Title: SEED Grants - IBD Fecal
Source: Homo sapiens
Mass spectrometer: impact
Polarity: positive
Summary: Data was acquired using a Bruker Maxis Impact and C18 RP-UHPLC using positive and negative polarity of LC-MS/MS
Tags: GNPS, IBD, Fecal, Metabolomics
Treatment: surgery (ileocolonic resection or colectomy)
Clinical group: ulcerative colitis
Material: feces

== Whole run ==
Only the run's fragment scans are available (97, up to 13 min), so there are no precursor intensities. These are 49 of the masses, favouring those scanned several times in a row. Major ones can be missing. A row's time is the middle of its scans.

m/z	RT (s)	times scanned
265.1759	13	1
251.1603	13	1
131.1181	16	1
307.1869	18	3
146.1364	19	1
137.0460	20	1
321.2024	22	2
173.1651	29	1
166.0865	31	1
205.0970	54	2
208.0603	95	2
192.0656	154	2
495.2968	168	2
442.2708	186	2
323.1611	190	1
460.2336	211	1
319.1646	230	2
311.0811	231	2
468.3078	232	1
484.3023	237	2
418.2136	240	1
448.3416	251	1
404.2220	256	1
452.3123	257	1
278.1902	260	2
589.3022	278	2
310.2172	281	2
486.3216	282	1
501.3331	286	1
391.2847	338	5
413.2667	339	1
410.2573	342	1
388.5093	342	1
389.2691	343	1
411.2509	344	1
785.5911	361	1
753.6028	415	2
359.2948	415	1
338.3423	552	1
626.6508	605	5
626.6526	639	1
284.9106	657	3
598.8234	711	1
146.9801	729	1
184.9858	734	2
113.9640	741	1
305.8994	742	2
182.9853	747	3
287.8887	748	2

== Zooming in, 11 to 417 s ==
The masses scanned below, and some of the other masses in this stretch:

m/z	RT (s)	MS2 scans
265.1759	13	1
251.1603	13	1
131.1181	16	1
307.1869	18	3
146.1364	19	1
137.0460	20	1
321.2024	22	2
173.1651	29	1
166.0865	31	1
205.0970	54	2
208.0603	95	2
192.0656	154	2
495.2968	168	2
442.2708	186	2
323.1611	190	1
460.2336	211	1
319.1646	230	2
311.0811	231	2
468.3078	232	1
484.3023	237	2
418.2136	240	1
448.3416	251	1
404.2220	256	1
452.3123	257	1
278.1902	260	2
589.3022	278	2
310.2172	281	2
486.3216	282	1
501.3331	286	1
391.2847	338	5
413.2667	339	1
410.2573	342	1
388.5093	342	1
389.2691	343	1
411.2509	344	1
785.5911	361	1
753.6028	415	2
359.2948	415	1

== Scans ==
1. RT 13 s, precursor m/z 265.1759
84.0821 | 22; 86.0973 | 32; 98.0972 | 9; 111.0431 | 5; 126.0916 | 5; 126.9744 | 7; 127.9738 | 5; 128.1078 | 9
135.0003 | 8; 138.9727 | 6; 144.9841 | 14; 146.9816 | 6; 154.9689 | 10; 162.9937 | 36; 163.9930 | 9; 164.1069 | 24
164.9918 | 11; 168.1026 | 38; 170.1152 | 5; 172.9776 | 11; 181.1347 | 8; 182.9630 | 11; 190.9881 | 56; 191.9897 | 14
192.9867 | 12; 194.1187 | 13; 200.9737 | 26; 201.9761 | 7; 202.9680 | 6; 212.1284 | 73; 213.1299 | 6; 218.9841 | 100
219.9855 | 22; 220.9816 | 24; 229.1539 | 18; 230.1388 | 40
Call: Best ion formula, uncertain: C11H25N2O5+. Much of the strong signal is not assigned to this ion.

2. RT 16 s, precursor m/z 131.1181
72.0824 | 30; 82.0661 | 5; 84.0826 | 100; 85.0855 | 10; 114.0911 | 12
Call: Best ion formula, uncertain: C6H15N2O+. The call may need more than this one scan. Much of the strong signal is not assigned to this ion.

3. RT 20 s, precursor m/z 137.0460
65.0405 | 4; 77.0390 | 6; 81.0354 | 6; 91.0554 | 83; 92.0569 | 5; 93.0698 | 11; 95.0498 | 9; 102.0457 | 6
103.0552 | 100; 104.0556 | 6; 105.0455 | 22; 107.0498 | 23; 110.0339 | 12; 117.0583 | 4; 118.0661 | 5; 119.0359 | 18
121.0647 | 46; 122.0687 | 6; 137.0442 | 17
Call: The ion is C5H5N4O+. Much of the strong signal is not assigned to this ion.

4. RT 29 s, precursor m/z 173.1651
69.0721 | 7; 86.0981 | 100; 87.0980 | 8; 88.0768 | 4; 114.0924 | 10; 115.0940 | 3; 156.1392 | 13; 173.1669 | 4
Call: Best ion formula, uncertain: C9H21N2O+. The call may need more than this one scan. Much of the strong signal is not assigned to this ion.

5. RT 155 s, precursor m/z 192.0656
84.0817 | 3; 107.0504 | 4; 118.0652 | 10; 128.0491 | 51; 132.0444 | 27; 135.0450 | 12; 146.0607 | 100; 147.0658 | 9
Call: Likely (2-oxo-2,3-dihydro-1H-indol-3-yl)acetic acid, O=C(O)CC1C(O)=Nc2ccccc21 (C10H9NO3, [M+H]+). (p = 0.87). Class: Indoles and derivatives.
Possible structures for C10H9NO3 [M+H]+ (probability): (2-oxo-2,3-dihydro-1H-indol-3-yl)acetic acid, O=C(O)CC1C(O)=Nc2ccccc21: 87%; none of these: 13%
Peak assignments: 118.0652 C8H8N+; 128.0491 C9H6N+; 132.0444 C8H6NO+; 135.0450 C8H7O2+; 146.0607 C9H8NO+

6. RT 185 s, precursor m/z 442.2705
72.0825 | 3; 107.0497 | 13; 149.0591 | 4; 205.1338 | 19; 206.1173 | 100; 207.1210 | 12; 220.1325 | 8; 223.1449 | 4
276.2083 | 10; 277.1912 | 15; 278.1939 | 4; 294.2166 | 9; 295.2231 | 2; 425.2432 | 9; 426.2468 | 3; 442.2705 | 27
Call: Likely formula C25H35N3O4 ([M+H]+, ion C25H36N3O4+). (p = 0.88).
Possible structures for C25H35N3O4 [M+H]+ (probability): NCCCCN(CCCNC(=O)CCc1ccc(O)cc1)C(=O)CCc1ccc(O)cc1 (in silico): 11%; O=C(CCc1ccc(O)cc1)NCCCCNCCCNC(=O)CCc1ccc(O)cc1 (in silico): 5%; none of these: 84%
Peak assignments: 107.0497 C7H7O+; 205.1338 C12H17N2O+; 206.1173 C12H16NO2+; 276.2083 C16H26N3O+; 277.1912 C16H25N2O2+; 425.2432 C25H33N2O4+; 442.2705 precursor

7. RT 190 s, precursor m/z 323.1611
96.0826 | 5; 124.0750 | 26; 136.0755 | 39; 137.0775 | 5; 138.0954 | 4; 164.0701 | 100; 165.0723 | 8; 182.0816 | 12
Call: Best ion formula, uncertain: C16H23N2O5+. (p = 0.51).
Peak assignments: 124.0750 C7H10NO+; 136.0755 C8H10NO+; 164.0701 C9H10NO2+; 182.0816 C9H12NO3+

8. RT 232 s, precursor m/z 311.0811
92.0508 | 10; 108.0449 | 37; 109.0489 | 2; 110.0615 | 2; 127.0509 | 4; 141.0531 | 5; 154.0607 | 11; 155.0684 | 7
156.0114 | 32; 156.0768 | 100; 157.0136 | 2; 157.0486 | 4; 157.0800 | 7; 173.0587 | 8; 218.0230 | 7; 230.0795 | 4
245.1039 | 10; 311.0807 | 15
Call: Likely Sulfadimethoxine, COc1cc(NS(=O)(=O)c2ccc(N)cc2)nc(OC)n1 (C12H14N4O4S, [M+H]+). (p = 0.79). Class: Benzene and substituted derivatives.
Possible structures for C12H14N4O4S [M+H]+ (probability): Sulfadimethoxine, COc1cc(NS(=O)(=O)c2ccc(N)cc2)nc(OC)n1: 79%; sulphamoprine, COc1cc(OC)nc(NS(=O)(=O)c2ccc(N)cc2)n1: 9%; Sulfadoxine, COc1ncnc(NS(=O)(=O)c2ccc(N)cc2)c1OC: 5%; none of these: 7%
Peak assignments: 108.0449 C6H6NO+; 127.0509 C5H7N2O2+; 154.0607 C6H8N3O2+; 156.0114 C6H6NO2S+; 156.0768 C6H10N3O2+; 218.0230 C6H8N3O4S+; 245.1039 C12H13N4O2+; 311.0807 precursor

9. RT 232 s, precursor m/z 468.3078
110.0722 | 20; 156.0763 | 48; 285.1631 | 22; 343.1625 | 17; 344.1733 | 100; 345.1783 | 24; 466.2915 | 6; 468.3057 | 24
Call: The ion is C24H42N3O6+. A better scan would help confirm this. Much of the strong signal is not assigned to this ion.

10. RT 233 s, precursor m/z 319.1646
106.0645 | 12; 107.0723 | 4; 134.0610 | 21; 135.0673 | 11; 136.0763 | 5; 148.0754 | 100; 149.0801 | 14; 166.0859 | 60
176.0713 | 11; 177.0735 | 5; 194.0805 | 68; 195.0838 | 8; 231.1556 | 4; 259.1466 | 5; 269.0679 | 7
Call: Likely formula C17H22N2O4 ([M+H]+, ion C17H23N2O4+). (p = 0.88).
Peak assignments: 106.0645 C7H8N+; 134.0610 C8H8NO+; 135.0673 C8H9NO+•; 136.0763 C8H10NO+; 148.0754 C9H10NO+; 166.0859 C9H12NO2+; 176.0713 C10H10NO2+; 194.0805 C10H12NO3+

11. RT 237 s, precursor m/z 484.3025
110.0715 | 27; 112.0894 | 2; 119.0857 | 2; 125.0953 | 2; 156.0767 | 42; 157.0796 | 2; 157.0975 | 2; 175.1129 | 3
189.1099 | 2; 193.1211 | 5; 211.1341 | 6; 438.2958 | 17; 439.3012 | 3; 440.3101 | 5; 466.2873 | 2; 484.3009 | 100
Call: Likely formula C24H41N3O7 ([M+H]+, ion C24H42N3O7+). A better scan would help confirm this. (p = 0.76).
Peak assignments: 110.0715 C5H8N3+; 119.0857 C9H11+; 156.0767 C6H10N3O2+; 157.0975 C7H13N2O2+; 175.1129 C12H15O+; 193.1211 C10H15N3O+•; 211.1341 C12H19O3+; 438.2958 C23H40N3O5+; 484.3009 precursor

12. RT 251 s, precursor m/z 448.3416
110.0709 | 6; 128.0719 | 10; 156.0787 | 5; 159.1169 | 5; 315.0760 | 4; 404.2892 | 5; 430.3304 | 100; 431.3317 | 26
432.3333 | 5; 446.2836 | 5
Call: The ion is C27H46NO4+. A better scan would help confirm this.

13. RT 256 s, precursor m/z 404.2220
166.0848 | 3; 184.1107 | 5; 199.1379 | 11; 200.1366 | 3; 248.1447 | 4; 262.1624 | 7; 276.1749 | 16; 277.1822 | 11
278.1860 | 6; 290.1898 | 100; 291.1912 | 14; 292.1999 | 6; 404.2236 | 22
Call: Candidate ion formulas, none certain: C18H34N3O5S+ 0.50. Top candidate: [M+H]+ of C18H33N3O5S. If C18H34N3O5S+: peaks explained: 290.1898 C13H28N3O2S+, 278.1860 C15H24N3O2+, 276.1749 C12H26N3O2S+, 262.1624 C16H24NS+.

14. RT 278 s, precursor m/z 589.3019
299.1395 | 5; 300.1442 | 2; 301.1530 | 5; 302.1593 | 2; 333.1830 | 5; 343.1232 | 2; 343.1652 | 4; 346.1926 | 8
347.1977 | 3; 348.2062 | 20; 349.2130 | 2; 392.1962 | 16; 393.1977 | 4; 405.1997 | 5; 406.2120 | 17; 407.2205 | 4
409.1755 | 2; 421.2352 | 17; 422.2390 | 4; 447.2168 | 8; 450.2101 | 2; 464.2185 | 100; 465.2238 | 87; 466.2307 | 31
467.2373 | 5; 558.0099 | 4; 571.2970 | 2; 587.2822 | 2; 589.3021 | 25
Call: Likely formula C33H40N4O6 ([M+H]+, ion C33H41N4O6+).

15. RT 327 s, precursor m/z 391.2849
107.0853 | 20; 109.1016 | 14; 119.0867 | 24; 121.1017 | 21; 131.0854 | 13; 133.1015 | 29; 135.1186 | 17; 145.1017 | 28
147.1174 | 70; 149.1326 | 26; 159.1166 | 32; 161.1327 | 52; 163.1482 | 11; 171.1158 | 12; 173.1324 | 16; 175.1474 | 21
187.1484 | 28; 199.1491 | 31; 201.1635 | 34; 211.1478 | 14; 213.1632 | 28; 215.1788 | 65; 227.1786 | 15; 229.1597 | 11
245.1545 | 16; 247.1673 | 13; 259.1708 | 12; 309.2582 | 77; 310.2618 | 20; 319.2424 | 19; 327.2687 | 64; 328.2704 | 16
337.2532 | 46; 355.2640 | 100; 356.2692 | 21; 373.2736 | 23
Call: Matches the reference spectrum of 12-Ketolithocholic acid. Formula C24H38O4, ion [M+H]+, structure CC(CCC(=O)O)C1CCC2C3CCC4CC(O)CCC4(C)C3CC(=O)C12C.
Peak assignments: 107.0853 C8H11+; 109.1016 C8H13+; 119.0867 C9H11+; 121.1017 C9H13+; 131.0854 C10H11+; 133.1015 C10H13+; 145.1017 C11H13+; 147.1174 C11H15+; 149.1326 C11H17+; 159.1166 C12H15+; 161.1327 C12H17+; 163.1482 C12H19+; 173.1324 C13H17+; 187.1484 C14H19+; 199.1491 C15H19+; 201.1635 C15H21+; 211.1478 C16H19+; 213.1632 C16H21+; 215.1788 C16H23+; 229.1597 C16H21O+; 245.1545 C16H21O2+; 309.2582 C23H33+; 319.2424 C24H31+; 327.2687 C23H35O+; 337.2532 C24H33O+; 355.2640 C24H35O2+; 373.2736 C24H37O3+

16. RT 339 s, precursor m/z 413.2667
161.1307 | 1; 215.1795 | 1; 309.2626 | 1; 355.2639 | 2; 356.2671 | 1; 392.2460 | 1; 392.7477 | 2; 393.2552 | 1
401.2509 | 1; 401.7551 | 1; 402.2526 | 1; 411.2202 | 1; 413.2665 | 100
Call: Comes out with scan 15, and together they fit one molecule, C24H38O4, as [M+H]+ there and [M+Na]+ here. The ion is then C24H38NaO4+.

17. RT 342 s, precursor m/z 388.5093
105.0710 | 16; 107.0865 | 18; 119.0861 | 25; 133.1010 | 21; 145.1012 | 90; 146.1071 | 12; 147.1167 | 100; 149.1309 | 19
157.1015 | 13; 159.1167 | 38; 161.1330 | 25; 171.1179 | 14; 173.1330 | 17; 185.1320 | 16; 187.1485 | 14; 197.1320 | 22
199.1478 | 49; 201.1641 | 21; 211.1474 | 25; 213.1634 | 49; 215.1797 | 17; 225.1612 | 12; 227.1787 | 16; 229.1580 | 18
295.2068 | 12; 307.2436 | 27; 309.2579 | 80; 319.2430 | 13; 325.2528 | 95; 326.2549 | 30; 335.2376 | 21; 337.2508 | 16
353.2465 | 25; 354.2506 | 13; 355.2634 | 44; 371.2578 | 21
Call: By mass alone: 173.1330 C13H17+, 161.1330 C12H17+, 159.1167 C12H15+, 157.1015 C12H13+, 147.1167 C11H15+, 145.1012 C11H13+, 133.1010 C10H13+, 119.0861 C9H11+.

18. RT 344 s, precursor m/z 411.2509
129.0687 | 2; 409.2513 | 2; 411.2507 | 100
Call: Best ion formula, uncertain: C24H36NaO4+. A better scan would help confirm this.

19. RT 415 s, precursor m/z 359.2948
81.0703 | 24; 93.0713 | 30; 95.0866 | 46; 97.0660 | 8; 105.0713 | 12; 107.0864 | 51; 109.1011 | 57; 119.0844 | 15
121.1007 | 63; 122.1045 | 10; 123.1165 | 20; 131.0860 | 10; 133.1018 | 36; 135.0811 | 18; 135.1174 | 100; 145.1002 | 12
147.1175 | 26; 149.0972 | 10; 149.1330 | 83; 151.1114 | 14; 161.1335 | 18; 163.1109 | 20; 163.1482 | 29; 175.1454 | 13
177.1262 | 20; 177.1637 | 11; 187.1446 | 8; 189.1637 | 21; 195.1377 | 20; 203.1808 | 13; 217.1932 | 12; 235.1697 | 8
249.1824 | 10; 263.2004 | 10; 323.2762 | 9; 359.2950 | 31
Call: Tentatively Lithocholic acid, CC(CCC(=O)O)C1CCC2C3CCC4CC(O)CCC4(C)C3CCC12C (C24H40O3, [M+H-H2O]+). (p = 0.60).
Possible structures for C24H40O3 [M+H-H2O]+ (probability): Lithocholic acid, CC(CCC(=O)O)C1CCC2C3CCC4CC(O)CCC4(C)C3CCC12C: 60%; CC(CCC(=O)O)C1CCC2C3CCC4CCCC(O)C4(C)C3CCC12C: 4%; 7alpha-Hydroxy-5beta-cholan-24-oic Acid, CC(CCC(=O)O)C1CCC2C3C(O)CC4CCCCC4(C)C3CCC12C: 3%; none of these: 33%
Peak assignments: 81.0703 C6H9+; 95.0866 C7H11+; 107.0864 C8H11+; 109.1011 C8H13+; 121.1007 C9H13+; 123.1165 C9H15+; 131.0860 C10H11+; 133.1018 C10H13+; 135.0811 C9H11O+; 135.1174 C10H15+; 147.1175 C11H15+; 149.0972 C10H13O+; 149.1330 C11H17+; 151.1114 C10H15O+; 161.1335 C12H17+; 163.1482 C12H19+; 177.1637 C13H21+; 189.1637 C14H21+; 195.1377 C12H19O2+; 235.1697 C15H23O2+; 263.2004 C17H27O2+; 359.2950 precursor

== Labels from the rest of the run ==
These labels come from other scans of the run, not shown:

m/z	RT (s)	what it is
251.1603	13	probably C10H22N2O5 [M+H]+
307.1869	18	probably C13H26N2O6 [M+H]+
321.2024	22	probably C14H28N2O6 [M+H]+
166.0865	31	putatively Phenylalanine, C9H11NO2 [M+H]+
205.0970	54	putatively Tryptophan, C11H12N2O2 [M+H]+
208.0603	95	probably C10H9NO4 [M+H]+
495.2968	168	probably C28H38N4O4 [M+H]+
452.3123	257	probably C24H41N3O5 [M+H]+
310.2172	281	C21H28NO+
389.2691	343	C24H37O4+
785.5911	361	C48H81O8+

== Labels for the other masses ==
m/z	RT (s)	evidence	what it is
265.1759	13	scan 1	tentatively C11H25N2O5+ (the spectrum may be mixed)
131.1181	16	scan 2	tentatively C6H15N2O+ (the spectrum may be mixed)
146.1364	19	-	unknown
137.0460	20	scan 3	probably C5H5N4O+ (the spectrum may be mixed)
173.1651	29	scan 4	tentatively C9H21N2O+ (the spectrum may be mixed)
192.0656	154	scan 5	likely (2-oxo-2,3-dihydro-1H-indol-3-yl)acetic acid, C10H9NO3 [M+H]+
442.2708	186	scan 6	probably C25H35N3O4 [M+H]+
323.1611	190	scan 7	tentatively C16H23N2O5+
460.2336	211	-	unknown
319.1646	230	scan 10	probably C17H22N2O4 [M+H]+
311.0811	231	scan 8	likely Sulfadimethoxine, C12H14N4O4S [M+H]+, often an added standard
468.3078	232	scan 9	probably C24H42N3O6+ (the spectrum may be mixed)
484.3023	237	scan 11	probably C24H41N3O7 [M+H]+
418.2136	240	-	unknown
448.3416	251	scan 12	probably C27H46NO4+
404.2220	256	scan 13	unknown
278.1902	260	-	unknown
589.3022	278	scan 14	probably C33H40N4O6 [M+H]+
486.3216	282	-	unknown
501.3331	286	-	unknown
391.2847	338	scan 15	putatively 12-Ketolithocholic acid, C24H38O4 [M+H]+
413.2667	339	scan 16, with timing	probably [M+Na]+ of the molecule that gives 391.2847 (putatively 12-Ketolithocholic acid)
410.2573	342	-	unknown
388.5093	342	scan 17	unknown
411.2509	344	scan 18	tentatively C24H36NaO4+
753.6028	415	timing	probably [2M+H]+ of the molecule that gives 359.2948 (tentatively Lithocholic acid)
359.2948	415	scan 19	tentatively Lithocholic acid, C24H40O3 [M+H-H2O]+

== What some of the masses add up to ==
- At 338 s, 2 masses probably come from one molecule, putatively 12-Ketolithocholic acid (C24H38O4): 391.2847 [M+H]+ and 413.2667 [M+Na]+.
- At 415 s, 2 masses probably come from one molecule, tentatively Lithocholic acid (C24H40O3): 359.2948 [M+H-H2O]+ and 753.6028 [2M+H]+.